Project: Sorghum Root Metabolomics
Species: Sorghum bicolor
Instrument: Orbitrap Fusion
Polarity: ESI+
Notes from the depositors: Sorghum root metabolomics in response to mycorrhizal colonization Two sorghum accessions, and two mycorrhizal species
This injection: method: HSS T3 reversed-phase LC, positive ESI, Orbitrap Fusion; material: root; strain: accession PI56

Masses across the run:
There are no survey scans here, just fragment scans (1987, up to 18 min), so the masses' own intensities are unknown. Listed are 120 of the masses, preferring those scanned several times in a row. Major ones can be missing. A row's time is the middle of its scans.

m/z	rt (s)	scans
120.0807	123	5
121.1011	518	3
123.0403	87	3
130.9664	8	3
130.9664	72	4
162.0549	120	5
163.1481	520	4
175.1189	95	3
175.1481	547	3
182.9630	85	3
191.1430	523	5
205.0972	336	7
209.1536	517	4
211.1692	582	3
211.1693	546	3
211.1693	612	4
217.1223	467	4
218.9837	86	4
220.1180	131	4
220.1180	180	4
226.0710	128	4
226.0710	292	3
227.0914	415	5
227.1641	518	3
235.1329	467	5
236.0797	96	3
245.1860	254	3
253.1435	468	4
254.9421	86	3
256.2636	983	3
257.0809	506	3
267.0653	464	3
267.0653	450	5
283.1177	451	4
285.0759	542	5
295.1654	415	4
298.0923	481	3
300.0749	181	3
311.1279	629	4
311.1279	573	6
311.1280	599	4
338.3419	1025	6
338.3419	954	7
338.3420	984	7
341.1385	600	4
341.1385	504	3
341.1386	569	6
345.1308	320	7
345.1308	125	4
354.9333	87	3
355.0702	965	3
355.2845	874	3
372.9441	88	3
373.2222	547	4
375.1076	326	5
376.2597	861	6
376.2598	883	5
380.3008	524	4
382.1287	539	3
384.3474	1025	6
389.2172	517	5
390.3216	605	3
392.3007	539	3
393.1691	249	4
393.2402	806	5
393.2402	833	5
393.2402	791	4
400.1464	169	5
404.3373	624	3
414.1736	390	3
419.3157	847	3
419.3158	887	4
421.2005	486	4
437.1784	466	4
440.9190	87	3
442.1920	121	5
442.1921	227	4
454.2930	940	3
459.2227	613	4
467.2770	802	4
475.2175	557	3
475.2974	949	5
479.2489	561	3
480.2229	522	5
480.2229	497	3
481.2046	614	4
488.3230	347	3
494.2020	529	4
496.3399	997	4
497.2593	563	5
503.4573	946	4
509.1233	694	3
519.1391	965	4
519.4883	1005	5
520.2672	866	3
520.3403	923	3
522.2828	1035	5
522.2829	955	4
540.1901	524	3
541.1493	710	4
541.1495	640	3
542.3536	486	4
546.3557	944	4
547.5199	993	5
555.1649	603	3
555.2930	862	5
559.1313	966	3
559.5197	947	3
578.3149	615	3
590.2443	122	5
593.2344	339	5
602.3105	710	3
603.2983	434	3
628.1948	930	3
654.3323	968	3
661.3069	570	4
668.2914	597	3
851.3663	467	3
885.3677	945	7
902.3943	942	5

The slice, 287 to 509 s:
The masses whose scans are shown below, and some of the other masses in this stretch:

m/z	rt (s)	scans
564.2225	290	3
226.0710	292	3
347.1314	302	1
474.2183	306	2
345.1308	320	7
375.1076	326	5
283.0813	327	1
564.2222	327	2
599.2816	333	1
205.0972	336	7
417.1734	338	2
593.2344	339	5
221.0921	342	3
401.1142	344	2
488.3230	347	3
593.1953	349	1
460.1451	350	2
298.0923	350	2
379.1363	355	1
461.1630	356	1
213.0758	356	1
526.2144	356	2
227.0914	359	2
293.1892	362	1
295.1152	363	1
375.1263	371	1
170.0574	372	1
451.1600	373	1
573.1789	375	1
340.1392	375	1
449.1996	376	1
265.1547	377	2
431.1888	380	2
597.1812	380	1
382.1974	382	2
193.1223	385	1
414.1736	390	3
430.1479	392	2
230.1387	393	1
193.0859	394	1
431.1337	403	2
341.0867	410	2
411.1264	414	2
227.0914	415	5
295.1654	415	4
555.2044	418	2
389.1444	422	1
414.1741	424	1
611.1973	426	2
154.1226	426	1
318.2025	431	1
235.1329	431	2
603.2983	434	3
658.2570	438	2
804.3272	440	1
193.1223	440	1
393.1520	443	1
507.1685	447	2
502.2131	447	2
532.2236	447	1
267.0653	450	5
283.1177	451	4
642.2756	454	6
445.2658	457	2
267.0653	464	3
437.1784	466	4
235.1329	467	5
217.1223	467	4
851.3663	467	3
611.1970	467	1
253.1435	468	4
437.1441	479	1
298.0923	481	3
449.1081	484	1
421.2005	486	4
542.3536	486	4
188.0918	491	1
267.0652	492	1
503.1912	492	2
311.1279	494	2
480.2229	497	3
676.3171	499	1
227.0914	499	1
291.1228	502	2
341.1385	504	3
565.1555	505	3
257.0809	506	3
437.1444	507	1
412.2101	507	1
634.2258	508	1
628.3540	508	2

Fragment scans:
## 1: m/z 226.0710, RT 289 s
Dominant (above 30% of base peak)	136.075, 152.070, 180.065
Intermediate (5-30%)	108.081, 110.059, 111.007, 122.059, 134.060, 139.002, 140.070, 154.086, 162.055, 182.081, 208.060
C10H12NO5+; most likely C10H11NO5 as [M+H]+. No structure assigned. Estimated probability 0.90.
Fragment ions: 208.060 = C10H10NO4+ (H2O lost); 182.081 = C9H12NO3+ (CO2 lost); 180.065 = C9H10NO3+ (CH2O2 lost); 162.055 = C9H8NO2+ (CH2O2 + H2O lost); 154.086 = C8H12NO2+ (C2O3 lost); 152.070 = C8H10NO2+ (C2H2O3 lost); 140.070 = C7H10NO2+ (C3H2O3 lost); 136.075 = C8H10NO+ (C2H2O4 lost); 134.060 = C8H8NO+ (C2H4O4 lost); 122.059 = C7H8NO+; 111.007 = C5H3O3+; 110.059 = C6H8NO+; 108.081 = C7H10N+

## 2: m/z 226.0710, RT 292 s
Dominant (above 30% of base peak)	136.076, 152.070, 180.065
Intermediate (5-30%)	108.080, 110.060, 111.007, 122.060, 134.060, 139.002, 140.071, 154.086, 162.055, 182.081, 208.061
C10H12NO5+; most likely C10H11NO5 as [M+H]+. No structure assigned. Estimated probability 0.90.
Fragment ions: 208.061 = C10H10NO4+ (H2O lost); 182.081 = C9H12NO3+ (CO2 lost); 180.065 = C9H10NO3+ (CH2O2 lost); 162.055 = C9H8NO2+ (CH2O2 + H2O lost); 154.086 = C8H12NO2+ (C2O3 lost); 152.070 = C8H10NO2+ (C2H2O3 lost); 140.071 = C7H10NO2+ (C3H2O3 lost); 136.076 = C8H10NO+ (C2H2O4 lost); 134.060 = C8H8NO+ (C2H4O4 lost); 122.060 = C7H8NO+; 111.007 = C5H3O3+; 110.060 = C6H8NO+; 108.080 = C7H10N+

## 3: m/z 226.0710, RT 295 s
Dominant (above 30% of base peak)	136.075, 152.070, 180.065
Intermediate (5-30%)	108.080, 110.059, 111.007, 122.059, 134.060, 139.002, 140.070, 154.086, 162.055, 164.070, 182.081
C10H12NO5+; most likely C10H11NO5 as [M+H]+. No structure assigned. Estimated probability 0.90.
Fragment ions: 182.081 = C9H12NO3+ (CO2 lost); 180.065 = C9H10NO3+ (CH2O2 lost); 164.070 = C9H10NO2+ (CH2O3 lost); 162.055 = C9H8NO2+ (CH2O2 + H2O lost); 154.086 = C8H12NO2+ (C2O3 lost); 152.070 = C8H10NO2+ (C2H2O3 lost); 140.070 = C7H10NO2+ (C3H2O3 lost); 136.075 = C8H10NO+ (C2H2O4 lost); 134.060 = C8H8NO+ (C2H4O4 lost); 122.059 = C7H8NO+; 111.007 = C5H3O3+; 110.059 = C6H8NO+; 108.080 = C7H10N+

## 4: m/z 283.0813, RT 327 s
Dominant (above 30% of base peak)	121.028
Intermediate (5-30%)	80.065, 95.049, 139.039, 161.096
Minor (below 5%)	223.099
Composition C13H15O7+; not identified further. Estimated probability 0.98.
Fragment ions: 161.096 = C11H13O+; 139.039 = C7H7O3+; 121.028 = C7H5O2+; 95.049 = C6H7O+

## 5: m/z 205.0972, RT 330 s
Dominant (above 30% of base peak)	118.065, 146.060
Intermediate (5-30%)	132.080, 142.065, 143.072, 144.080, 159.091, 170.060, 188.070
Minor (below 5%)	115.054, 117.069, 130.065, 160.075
[M+H]+ of Tryptophan (C11H12N2O2); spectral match. NC(Cc1c[nH]c2ccccc12)C(=O)O.
Fragment ions: 188.070 = C11H10NO2+ (NH3 lost); 170.060 = C11H8NO+ (H2O + NH3 lost); 160.075 = C10H10NO+ (CH3NO lost); 159.091 = C10H11N2+ tryptophan immonium; 146.060 = C9H8NO+ (C2H5NO lost); 144.080 = C10H10N+ (CH3NO2 lost); 143.072 = C10H9N+•; 142.065 = C10H8N+ (CH5NO2 lost); 132.080 = C9H10N+ (*Cc1c[nH]c2ccccc12); 130.065 = C9H8N+ indolylmethyl (quinolinium); 118.065 = C8H8N+ (*c1c[nH]c2ccccc12); 117.069 = C9H9+ (C2H4N2O2 lost); 115.054 = C9H7+ (C2H6N2O2 lost)

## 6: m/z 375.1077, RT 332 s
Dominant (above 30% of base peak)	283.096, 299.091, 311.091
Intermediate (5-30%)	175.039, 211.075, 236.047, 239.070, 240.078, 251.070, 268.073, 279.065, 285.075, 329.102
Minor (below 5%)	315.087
C19H19O8+; most likely C19H18O8 as [M+H]+. No structure assigned. Estimated probability 0.86.
Fragment ions: 329.102 = C18H17O6+ (CH2O2 lost); 311.091 = C18H15O5+ (CH2O2 + H2O lost); 299.091 = C17H15O5+ (C2H4O3 lost); 285.075 = C16H13O5+ (C3H6O3 lost); 283.096 = C17H15O4+ (C2H4O4 lost); 279.065 = C17H11O4+; 268.073 = C16H12O4+•; 251.070 = C16H11O3+; 240.078 = C15H12O3+•; 239.070 = C15H11O3+; 211.075 = C14H11O2+; 175.039 = C10H7O3+
Candidates for C19H18O8 [M+H]+, with the chance of each: COc1cc(C2Oc3c(OC)cc(C(=O)C(=O)O)cc3C2CO)ccc1O (in silico): 0.16; other: 0.84

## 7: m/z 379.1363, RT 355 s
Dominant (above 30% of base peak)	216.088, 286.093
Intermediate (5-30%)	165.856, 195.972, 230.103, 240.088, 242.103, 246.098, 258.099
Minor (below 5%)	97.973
C15H19N6O6+; most likely C15H18N6O6 as [M+H]+. No structure assigned. Estimated probability 0.89.
Fragment ions: 286.093 = C13H12N5O3+ (C2H7NO3 lost); 246.098 = C11H12N5O2+; 242.103 = C12H12N5O+; 240.088 = C12H10N5O+; 230.103 = C11H12N5O+; 216.088 = C10H10N5O+
Candidates for C15H18N6O6 [M+H]+, with the chance of each: COC(=O)NC(C(=O)O)C(O)Cc1c(C)nc2n(C)c3nc[nH]c3c(=O)n12 (in silico): 0.22; other: 0.78

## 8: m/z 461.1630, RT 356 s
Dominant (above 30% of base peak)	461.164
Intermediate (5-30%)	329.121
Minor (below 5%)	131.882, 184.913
Tentative composition C18H30NaO12+. Estimated probability 0.51.
Fragment ions: 461.164 = C18H30NaO12+ (precursor); 329.121 = C13H22NaO8+

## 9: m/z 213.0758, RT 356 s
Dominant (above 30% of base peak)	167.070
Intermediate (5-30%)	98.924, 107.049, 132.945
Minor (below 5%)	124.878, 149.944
C10H13O5+; most likely C10H12O5 as [M+H]+. No structure assigned. Estimated probability 0.87.
Fragment ions: 167.070 = C9H11O3+ (CH2O2 lost); 107.049 = C7H7O+

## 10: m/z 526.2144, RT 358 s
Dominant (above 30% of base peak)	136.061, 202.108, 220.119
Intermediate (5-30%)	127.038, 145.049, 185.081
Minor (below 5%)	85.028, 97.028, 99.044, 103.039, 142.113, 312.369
C22H32N5O10+; most likely C22H31N5O10 as [M+H]+. No structure assigned. Estimated probability 0.76.
Fragment ions: 220.119 = C10H14N5O+; 202.108 = C10H12N5+; 185.081 = C10H9N4+; 145.049 = C6H9O4+; 136.061 = C5H6N5+; 127.038 = C6H7O3+; 103.039 = C4H7O3+

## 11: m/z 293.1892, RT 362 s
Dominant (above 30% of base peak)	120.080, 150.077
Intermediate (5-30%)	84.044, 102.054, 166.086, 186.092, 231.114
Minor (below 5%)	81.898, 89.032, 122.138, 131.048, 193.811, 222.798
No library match. No formula scored well. Low-mass fragments fit 102.054 C4H8NO2+, 84.044 C4H6NO+. Often a marker: 84.044 (glutamate or glutamine fragment); isomers are possible.

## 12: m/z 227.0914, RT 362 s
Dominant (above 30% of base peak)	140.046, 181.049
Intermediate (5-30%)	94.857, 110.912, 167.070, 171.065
[M+H]+ of C11H14O5; a weak lead is COc1cc(C(=O)CCO)cc(OC)c1O or something close to it. Estimated probability 0.52. Likely class: Organooxygen compounds.
Fragment ions: 181.049 = C9H9O4+ (C2H6O lost); 171.065 = C8H11O4+ (C3H4O lost); 167.070 = C9H11O3+ (C2H4O2 lost); 140.046 = C7H8O3+•
Candidates for C11H14O5 [M+H]+, with the chance of each: COc1cc(C(=O)CCO)cc(OC)c1O: 0.30; 3-hydroxy-1-(3-hydroxy-4,5-dimethoxyphenyl)propan-1-one, COc1cc(C(=O)CCO)cc(O)c1OC: 0.04; other: 0.66

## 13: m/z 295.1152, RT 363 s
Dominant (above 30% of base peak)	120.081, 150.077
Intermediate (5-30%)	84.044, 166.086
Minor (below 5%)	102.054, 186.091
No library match. Ranked ion formulas (unconfirmed): C11H15N6O4+, score 0.52. The first would be C11H14N6O4 as [M+H]+. Assuming C11H15N6O4+: assigned ions: 150.077 C6H8N5+, 120.081 C8H10N+, 84.044 C4H6NO+.

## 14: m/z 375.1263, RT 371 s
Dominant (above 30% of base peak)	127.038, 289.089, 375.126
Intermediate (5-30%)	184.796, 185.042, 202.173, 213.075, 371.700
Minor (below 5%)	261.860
C14H24NaO10+; most likely C14H24O10 as [M+Na]+. No structure assigned. Estimated probability 0.83.
Fragment ions: 375.126 = C14H24NaO10+ (precursor); 289.089 = C10H18NaO8+ (C4H6O2 lost); 213.075 = C10H13O5+; 185.042 = C6H10NaO5+; 127.038 = C6H7O3+

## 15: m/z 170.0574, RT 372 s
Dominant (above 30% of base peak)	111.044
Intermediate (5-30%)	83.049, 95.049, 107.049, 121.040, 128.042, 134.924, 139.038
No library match. No formula scored well. Low-mass fragments fit 139.038 C7H7O3+, 111.044 C6H7O2+, 107.049 C7H7O+, 95.049 C6H7O+.

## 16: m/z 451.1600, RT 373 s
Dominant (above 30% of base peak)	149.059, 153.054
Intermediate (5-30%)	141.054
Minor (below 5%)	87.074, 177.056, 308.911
C22H27O10+; most likely C22H26O10 as [M+H]+. No structure assigned. Estimated probability 0.86.
Fragment ions: 153.054 = C8H9O3+; 149.059 = C9H9O2+; 141.054 = C7H9O3+

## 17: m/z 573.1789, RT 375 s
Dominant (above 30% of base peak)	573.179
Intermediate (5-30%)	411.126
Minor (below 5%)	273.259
Tentative composition C23H34NaO15+. This scan alone may not settle the call. Estimated probability 0.86.
Fragment ions: 573.179 = C23H34NaO15+ (precursor); 411.126 = C17H24NaO10+
Candidates for C23H34O15 [M+Na]+, with the chance of each: Genameside D, COC(=O)C1=COC(OC2OC(CO)C(O)C(O)C2O)C2C(COC3OC(CO)C(O)C(O)C3O)=CCC12: 0.10; other: 0.90

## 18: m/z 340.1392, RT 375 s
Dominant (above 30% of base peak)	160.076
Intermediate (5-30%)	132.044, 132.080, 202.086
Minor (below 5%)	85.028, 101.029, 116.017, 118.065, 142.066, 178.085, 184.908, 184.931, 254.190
C16H22NO7+; most likely C16H21NO7 as [M+H]+. No structure assigned. Estimated probability 0.87.
Fragment ions: 202.086 = C12H12NO2+; 178.085 = C10H12NO2+; 160.076 = C10H10NO+; 132.080 = C9H10N+; 132.044 = C8H6NO+; 118.065 = C8H8N+
Candidates for C16H21NO7 [M+H]+, with the chance of each: OCC1OC(N2c3ccccc3C3(O)CCOC23)C(O)C(O)C1O: 0.14; OCC1OC(OC23CCOC2Nc2ccccc23)C(O)C(O)C1O (in silico): 0.14; other: 0.72

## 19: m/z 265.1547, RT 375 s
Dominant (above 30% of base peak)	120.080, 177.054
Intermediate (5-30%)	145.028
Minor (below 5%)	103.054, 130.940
[M+H]+ of C14H20N2O3; a weak lead is Phenylalanylvaline, CC(C)C(NC(=O)C(N)Cc1ccccc1)C(=O)O or something close to it. Estimated probability 0.51. Likely class: Carboxylic acids and derivatives.
Fragment ions: 177.054 = C10H9O3+ (C4H12N2 lost); 145.028 = C9H5O2+; 120.080 = C8H10N+

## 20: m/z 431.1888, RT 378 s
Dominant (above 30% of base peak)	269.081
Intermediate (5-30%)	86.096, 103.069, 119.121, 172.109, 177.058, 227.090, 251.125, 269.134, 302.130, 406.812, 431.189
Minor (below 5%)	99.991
Tentative composition C18H32NaO10+. This scan alone may not settle the call. Much of the strong signal is not assigned to this ion.

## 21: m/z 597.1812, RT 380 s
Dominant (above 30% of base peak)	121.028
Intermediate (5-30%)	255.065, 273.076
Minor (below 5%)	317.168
Tentative composition C27H33O15+. Estimated probability 0.85.
Fragment ions: 255.065 = C15H11O4+; 121.028 = C7H5O2+

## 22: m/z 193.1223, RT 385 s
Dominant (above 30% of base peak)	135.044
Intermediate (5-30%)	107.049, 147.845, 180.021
C12H17O2+; most likely C12H16O2 as [M+H]+. No structure assigned. Estimated probability 0.89.
Fragment ions: 135.044 = C8H7O2+ (C4H10 lost); 107.049 = C7H7O+ (C5H10O lost)
Candidates for C12H16O2 [M+H]+, with the chance of each: Benzyl isovalerate, CC(C)CC(=O)OCc1ccccc1: 0.33; other: 0.67

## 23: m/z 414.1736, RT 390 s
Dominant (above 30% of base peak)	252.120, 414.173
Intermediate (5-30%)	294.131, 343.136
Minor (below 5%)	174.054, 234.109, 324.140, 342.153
C17H29NNaO9+; most likely C17H29NO9 as [M+Na]+. No structure assigned. Estimated probability 0.79.
Fragment ions: 414.173 = C17H29NNaO9+ (precursor); 343.136 = C14H24NaO8+ (C3H5NO lost); 342.153 = C16H24NO7+; 324.140 = C14H23NNaO6+ (C3H6O3 lost); 252.120 = C11H19NNaO4+; 234.109 = C11H17NNaO3+; 174.054 = C10H8NO2+

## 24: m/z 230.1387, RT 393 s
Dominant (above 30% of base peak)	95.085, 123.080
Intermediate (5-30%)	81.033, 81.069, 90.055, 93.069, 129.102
Composition C11H20NO4+; not identified further. Estimated probability 0.99. Likely class: Carboxylic acids and derivatives.
Fragment ions: 123.080 = C8H11O+; 95.085 = C7H11+; 93.069 = C7H9+; 90.055 = C3H8NO2+; 81.069 = C6H9+; 81.033 = C5H5O+

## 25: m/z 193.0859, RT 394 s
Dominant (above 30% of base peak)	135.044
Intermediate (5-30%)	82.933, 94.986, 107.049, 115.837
C11H13O3+; most likely C11H12O3 as [M+H]+. No structure assigned. Estimated probability 0.90.
Fragment ions: 135.044 = C8H7O2+ (C3H6O lost); 107.049 = C7H7O+ (C4H6O2 lost)
Candidates for C11H12O3 [M+H]+, with the chance of each: Piperonyl acetone, CC(=O)CCc1ccc2c(c1)OCO2: 0.26; Helional, CC(C=O)Cc1ccc2c(c1)OCO2: 0.06; other: 0.68

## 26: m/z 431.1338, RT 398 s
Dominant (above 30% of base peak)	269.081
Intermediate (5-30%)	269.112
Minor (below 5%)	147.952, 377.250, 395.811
Tentative composition C22H23O9+. Estimated probability 0.89.
Fragment ions: 269.081 = C16H13O4+

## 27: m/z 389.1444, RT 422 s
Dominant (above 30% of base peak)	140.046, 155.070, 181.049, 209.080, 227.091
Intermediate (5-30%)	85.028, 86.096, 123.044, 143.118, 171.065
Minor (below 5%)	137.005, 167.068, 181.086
Formula C17H24O10 ([M+H]+), rings plus double bonds: 6. No structure assigned.
Fragment ions: 227.091 = C11H15O5+; 209.080 = C11H13O4+; 181.086 = C10H13O3+; 181.049 = C9H9O4+; 171.065 = C8H11O4+; 155.070 = C8H11O3+; 140.046 = C7H8O3+•; 123.044 = C7H7O2+; 85.028 = C4H5O2+

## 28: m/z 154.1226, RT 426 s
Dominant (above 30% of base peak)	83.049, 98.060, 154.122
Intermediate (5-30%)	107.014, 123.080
Tentatively 5,5-dimethyl-3-(methylamino)cyclohex-2-en-1-one, CNC1=CC(=O)CC(C)(C)C1 (C9H15NO, [M+H]+). Estimated probability 0.56.
Fragment ions: 154.122 = C9H16NO+ (precursor); 123.080 = C8H11O+ (CH5N lost); 98.060 = C5H8NO+ (C4H8 lost); 83.049 = C5H7O+ (C4H9N lost)
Candidates for C9H15NO [M+H]+, with the chance of each: 5,5-dimethyl-3-(methylamino)cyclohex-2-en-1-one, CNC1=CC(=O)CC(C)(C)C1: 0.56; other: 0.44

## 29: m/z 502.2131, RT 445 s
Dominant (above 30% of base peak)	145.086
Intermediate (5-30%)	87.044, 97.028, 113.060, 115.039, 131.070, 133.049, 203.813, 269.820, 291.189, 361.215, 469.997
C19H36NO14+; most likely C19H32O14 as [M+NH4]+. No structure assigned. Estimated probability 0.95.
Fragment ions: 145.086 = C7H13O3+; 133.049 = C5H9O4+; 131.070 = C6H11O3+; 115.039 = C5H7O3+; 113.060 = C6H9O2+; 97.028 = C5H5O2+; 87.044 = C4H7O2+

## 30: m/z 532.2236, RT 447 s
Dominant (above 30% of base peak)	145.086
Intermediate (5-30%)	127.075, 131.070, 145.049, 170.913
C20H38NO15+; most likely C20H34O15 as [M+NH4]+. No structure assigned. Estimated probability 0.97.
Fragment ions: 145.086 = C7H13O3+; 145.049 = C6H9O4+; 131.070 = C6H11O3+; 127.075 = C7H11O2+

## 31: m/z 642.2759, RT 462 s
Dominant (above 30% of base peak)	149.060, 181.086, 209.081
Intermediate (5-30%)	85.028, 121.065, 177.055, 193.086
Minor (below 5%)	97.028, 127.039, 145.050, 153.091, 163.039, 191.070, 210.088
C30H44NO14+; most likely C30H40O14 as [M+NH4]+. No structure assigned. Estimated probability 0.99.
Fragment ions: 209.081 = C11H13O4+; 193.086 = C11H13O3+; 191.070 = C11H11O3+; 181.086 = C10H13O3+; 177.055 = C10H9O3+; 163.039 = C9H7O3+; 149.060 = C9H9O2+; 121.065 = C8H9O+; 85.028 = C4H5O2+

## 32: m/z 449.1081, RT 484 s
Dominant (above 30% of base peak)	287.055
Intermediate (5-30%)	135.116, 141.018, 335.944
Composition C21H21O11+; not identified further. Estimated probability 1.00. Likely class: Flavonoids.
Fragment ions: 287.055 = C15H11O6+; 141.018 = C6H5O4+; 135.116 = C10H15+

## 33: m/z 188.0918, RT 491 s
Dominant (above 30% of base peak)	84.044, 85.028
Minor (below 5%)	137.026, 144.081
C8H14NO4+; most likely C8H13NO4 as [M+H]+. No structure assigned. Estimated probability 0.90.
Fragment ions: 85.028 = C4H5O2+; 84.044 = C4H6NO+

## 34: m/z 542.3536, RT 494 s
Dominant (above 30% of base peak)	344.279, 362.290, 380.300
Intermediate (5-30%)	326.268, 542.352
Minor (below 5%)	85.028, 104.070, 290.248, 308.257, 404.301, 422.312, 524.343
C25H52NO11+; most likely C25H51NO11 as [M+H]+. No structure assigned. Estimated probability 0.93.
Fragment ions: 542.352 = C25H52NO11+ (precursor); 380.300 = C19H42NO6+; 362.290 = C19H40NO5+; 344.279 = C19H38NO4+

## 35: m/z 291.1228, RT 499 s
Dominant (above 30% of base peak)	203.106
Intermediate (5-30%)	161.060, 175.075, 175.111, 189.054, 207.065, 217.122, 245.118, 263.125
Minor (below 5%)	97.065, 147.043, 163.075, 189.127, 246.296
C16H19O5+; most likely C16H18O5 as [M+H]+. No structure assigned. Estimated probability 0.73.
Fragment ions: 217.122 = C14H17O2+ (C2H2O3 lost); 207.065 = C11H11O4+ (C5H8O lost); 203.106 = C13H15O2+ (C3H4O3 lost); 189.054 = C11H9O3+; 175.111 = C12H15O+; 175.075 = C11H11O2+; 163.075 = C10H11O2+; 161.060 = C10H9O2+; 147.043 = C9H7O2+
Candidates for C16H18O5 [M+H]+, with the chance of each: Oidiolactone L, CC12CCCC3(C)c4cc(=O)occ4C(O)C(OC1=O)C23: 0.17; CC=CC12C(=O)OC3(C)OC4(C)OC(=O)C(=CC1C)C4C32: 0.06; other: 0.77

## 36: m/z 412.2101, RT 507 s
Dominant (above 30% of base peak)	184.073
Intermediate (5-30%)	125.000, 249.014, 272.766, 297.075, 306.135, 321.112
C17H35NO8P+; most likely C17H34NO8P as [M+H]+. No structure assigned. Estimated probability 0.93. Likely class: Glycerophospholipids.
Fragment ions: 184.073 = C5H15NO4P+; 125.000 = C2H6O4P+

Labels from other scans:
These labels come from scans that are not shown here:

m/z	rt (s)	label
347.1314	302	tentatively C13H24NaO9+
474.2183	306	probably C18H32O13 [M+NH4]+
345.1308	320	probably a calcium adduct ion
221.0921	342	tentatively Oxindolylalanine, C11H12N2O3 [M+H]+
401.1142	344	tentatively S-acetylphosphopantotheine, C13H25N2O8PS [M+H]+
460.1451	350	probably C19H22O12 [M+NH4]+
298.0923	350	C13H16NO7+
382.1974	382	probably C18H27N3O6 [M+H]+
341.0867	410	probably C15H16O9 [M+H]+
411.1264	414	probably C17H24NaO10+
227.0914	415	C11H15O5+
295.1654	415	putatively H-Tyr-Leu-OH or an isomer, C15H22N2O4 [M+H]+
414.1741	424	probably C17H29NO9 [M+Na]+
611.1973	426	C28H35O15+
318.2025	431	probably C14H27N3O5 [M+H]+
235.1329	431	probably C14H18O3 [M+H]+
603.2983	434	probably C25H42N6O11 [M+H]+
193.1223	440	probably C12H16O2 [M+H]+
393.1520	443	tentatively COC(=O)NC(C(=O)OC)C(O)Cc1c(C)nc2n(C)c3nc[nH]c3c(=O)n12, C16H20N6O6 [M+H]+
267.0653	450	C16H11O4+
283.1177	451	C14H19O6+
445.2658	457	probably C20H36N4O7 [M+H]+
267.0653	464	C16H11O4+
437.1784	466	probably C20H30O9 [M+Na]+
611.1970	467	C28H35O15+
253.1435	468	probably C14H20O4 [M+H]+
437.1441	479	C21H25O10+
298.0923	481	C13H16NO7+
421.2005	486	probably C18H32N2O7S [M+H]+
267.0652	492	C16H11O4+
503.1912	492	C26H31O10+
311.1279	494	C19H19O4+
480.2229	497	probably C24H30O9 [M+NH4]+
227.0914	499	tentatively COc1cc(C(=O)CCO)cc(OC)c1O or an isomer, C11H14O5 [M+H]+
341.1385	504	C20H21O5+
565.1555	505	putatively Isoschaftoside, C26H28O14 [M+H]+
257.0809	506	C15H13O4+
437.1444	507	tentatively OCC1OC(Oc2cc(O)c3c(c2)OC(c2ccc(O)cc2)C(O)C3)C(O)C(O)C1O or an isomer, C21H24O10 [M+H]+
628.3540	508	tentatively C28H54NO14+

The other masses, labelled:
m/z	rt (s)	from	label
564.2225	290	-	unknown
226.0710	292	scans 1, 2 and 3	probably C10H11NO5 [M+H]+
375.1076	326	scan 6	probably C19H18O8 [M+H]+
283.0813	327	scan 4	C13H15O7+
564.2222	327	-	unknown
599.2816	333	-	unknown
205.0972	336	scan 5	putatively Tryptophan, C11H12N2O2 [M+H]+
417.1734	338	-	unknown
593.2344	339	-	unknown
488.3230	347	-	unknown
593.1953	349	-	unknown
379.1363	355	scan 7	probably C15H18N6O6 [M+H]+
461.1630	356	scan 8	tentatively C18H30NaO12+
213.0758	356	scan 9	probably C10H12O5 [M+H]+
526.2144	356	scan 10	probably C22H31N5O10 [M+H]+
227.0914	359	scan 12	tentatively COc1cc(C(=O)CCO)cc(OC)c1O or an isomer, C11H14O5 [M+H]+
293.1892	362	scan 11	unknown
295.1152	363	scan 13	unknown
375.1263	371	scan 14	probably C14H24O10 [M+Na]+
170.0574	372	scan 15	unknown
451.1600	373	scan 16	probably C22H26O10 [M+H]+
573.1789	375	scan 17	tentatively C23H34NaO15+
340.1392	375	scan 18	probably C16H21NO7 [M+H]+
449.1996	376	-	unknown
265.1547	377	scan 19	tentatively Phenylalanylvaline or an isomer, C14H20N2O3 [M+H]+
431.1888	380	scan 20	tentatively C18H32NaO10+ (the spectrum may be mixed)
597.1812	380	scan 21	tentatively C27H33O15+
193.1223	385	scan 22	probably C12H16O2 [M+H]+
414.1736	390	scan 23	probably C17H29NO9 [M+Na]+
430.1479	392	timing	probably [M+K]+ of the molecule that gives 414.1736 (C17H29NO9)
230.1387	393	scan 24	C11H20NO4+
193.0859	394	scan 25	probably C11H12O3 [M+H]+
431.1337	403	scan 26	tentatively C22H23O9+
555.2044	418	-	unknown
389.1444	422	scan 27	probably C17H24O10 [M+H]+
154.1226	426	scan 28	tentatively 5,5-dimethyl-3-(methylamino)cyclohex-2-en-1-one, C9H15NO [M+H]+
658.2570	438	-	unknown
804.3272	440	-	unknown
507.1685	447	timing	probably [M+Na]+ of the molecule that gives 502.2131 (C19H32O14)
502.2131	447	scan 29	probably C19H32O14 [M+NH4]+
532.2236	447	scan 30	probably C20H34O15 [M+NH4]+
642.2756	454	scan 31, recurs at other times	probably C30H40O14 [M+NH4]+ (perhaps background, or a peak's tail)
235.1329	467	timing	probably [M+H-H2O]+ of the molecule that gives 253.1435 (C14H20O4)
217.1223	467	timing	probably [M+H-2H2O]+ of the molecule that gives 253.1435 (C14H20O4)
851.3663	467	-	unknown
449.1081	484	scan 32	C21H21O11+
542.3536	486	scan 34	probably C25H51NO11 [M+H]+
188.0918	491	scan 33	probably C8H13NO4 [M+H]+
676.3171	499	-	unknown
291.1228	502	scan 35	probably C16H18O5 [M+H]+
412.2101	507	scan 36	probably C17H34NO8P [M+H]+
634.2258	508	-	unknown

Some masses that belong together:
- At 390 s, 2 masses probably come from one molecule, C17H29NO9: 414.1736 [M+Na]+ and 430.1479 [M+K]+.
- At 447 s, 2 masses probably come from one molecule, C19H32O14: 502.2131 [M+NH4]+ and 507.1685 [M+Na]+.
- At 468 s, 3 masses probably come from one molecule, C14H20O4: 253.1435 [M+H]+, 235.1329 [M+H-H2O]+ and 217.1223 [M+H-2H2O]+.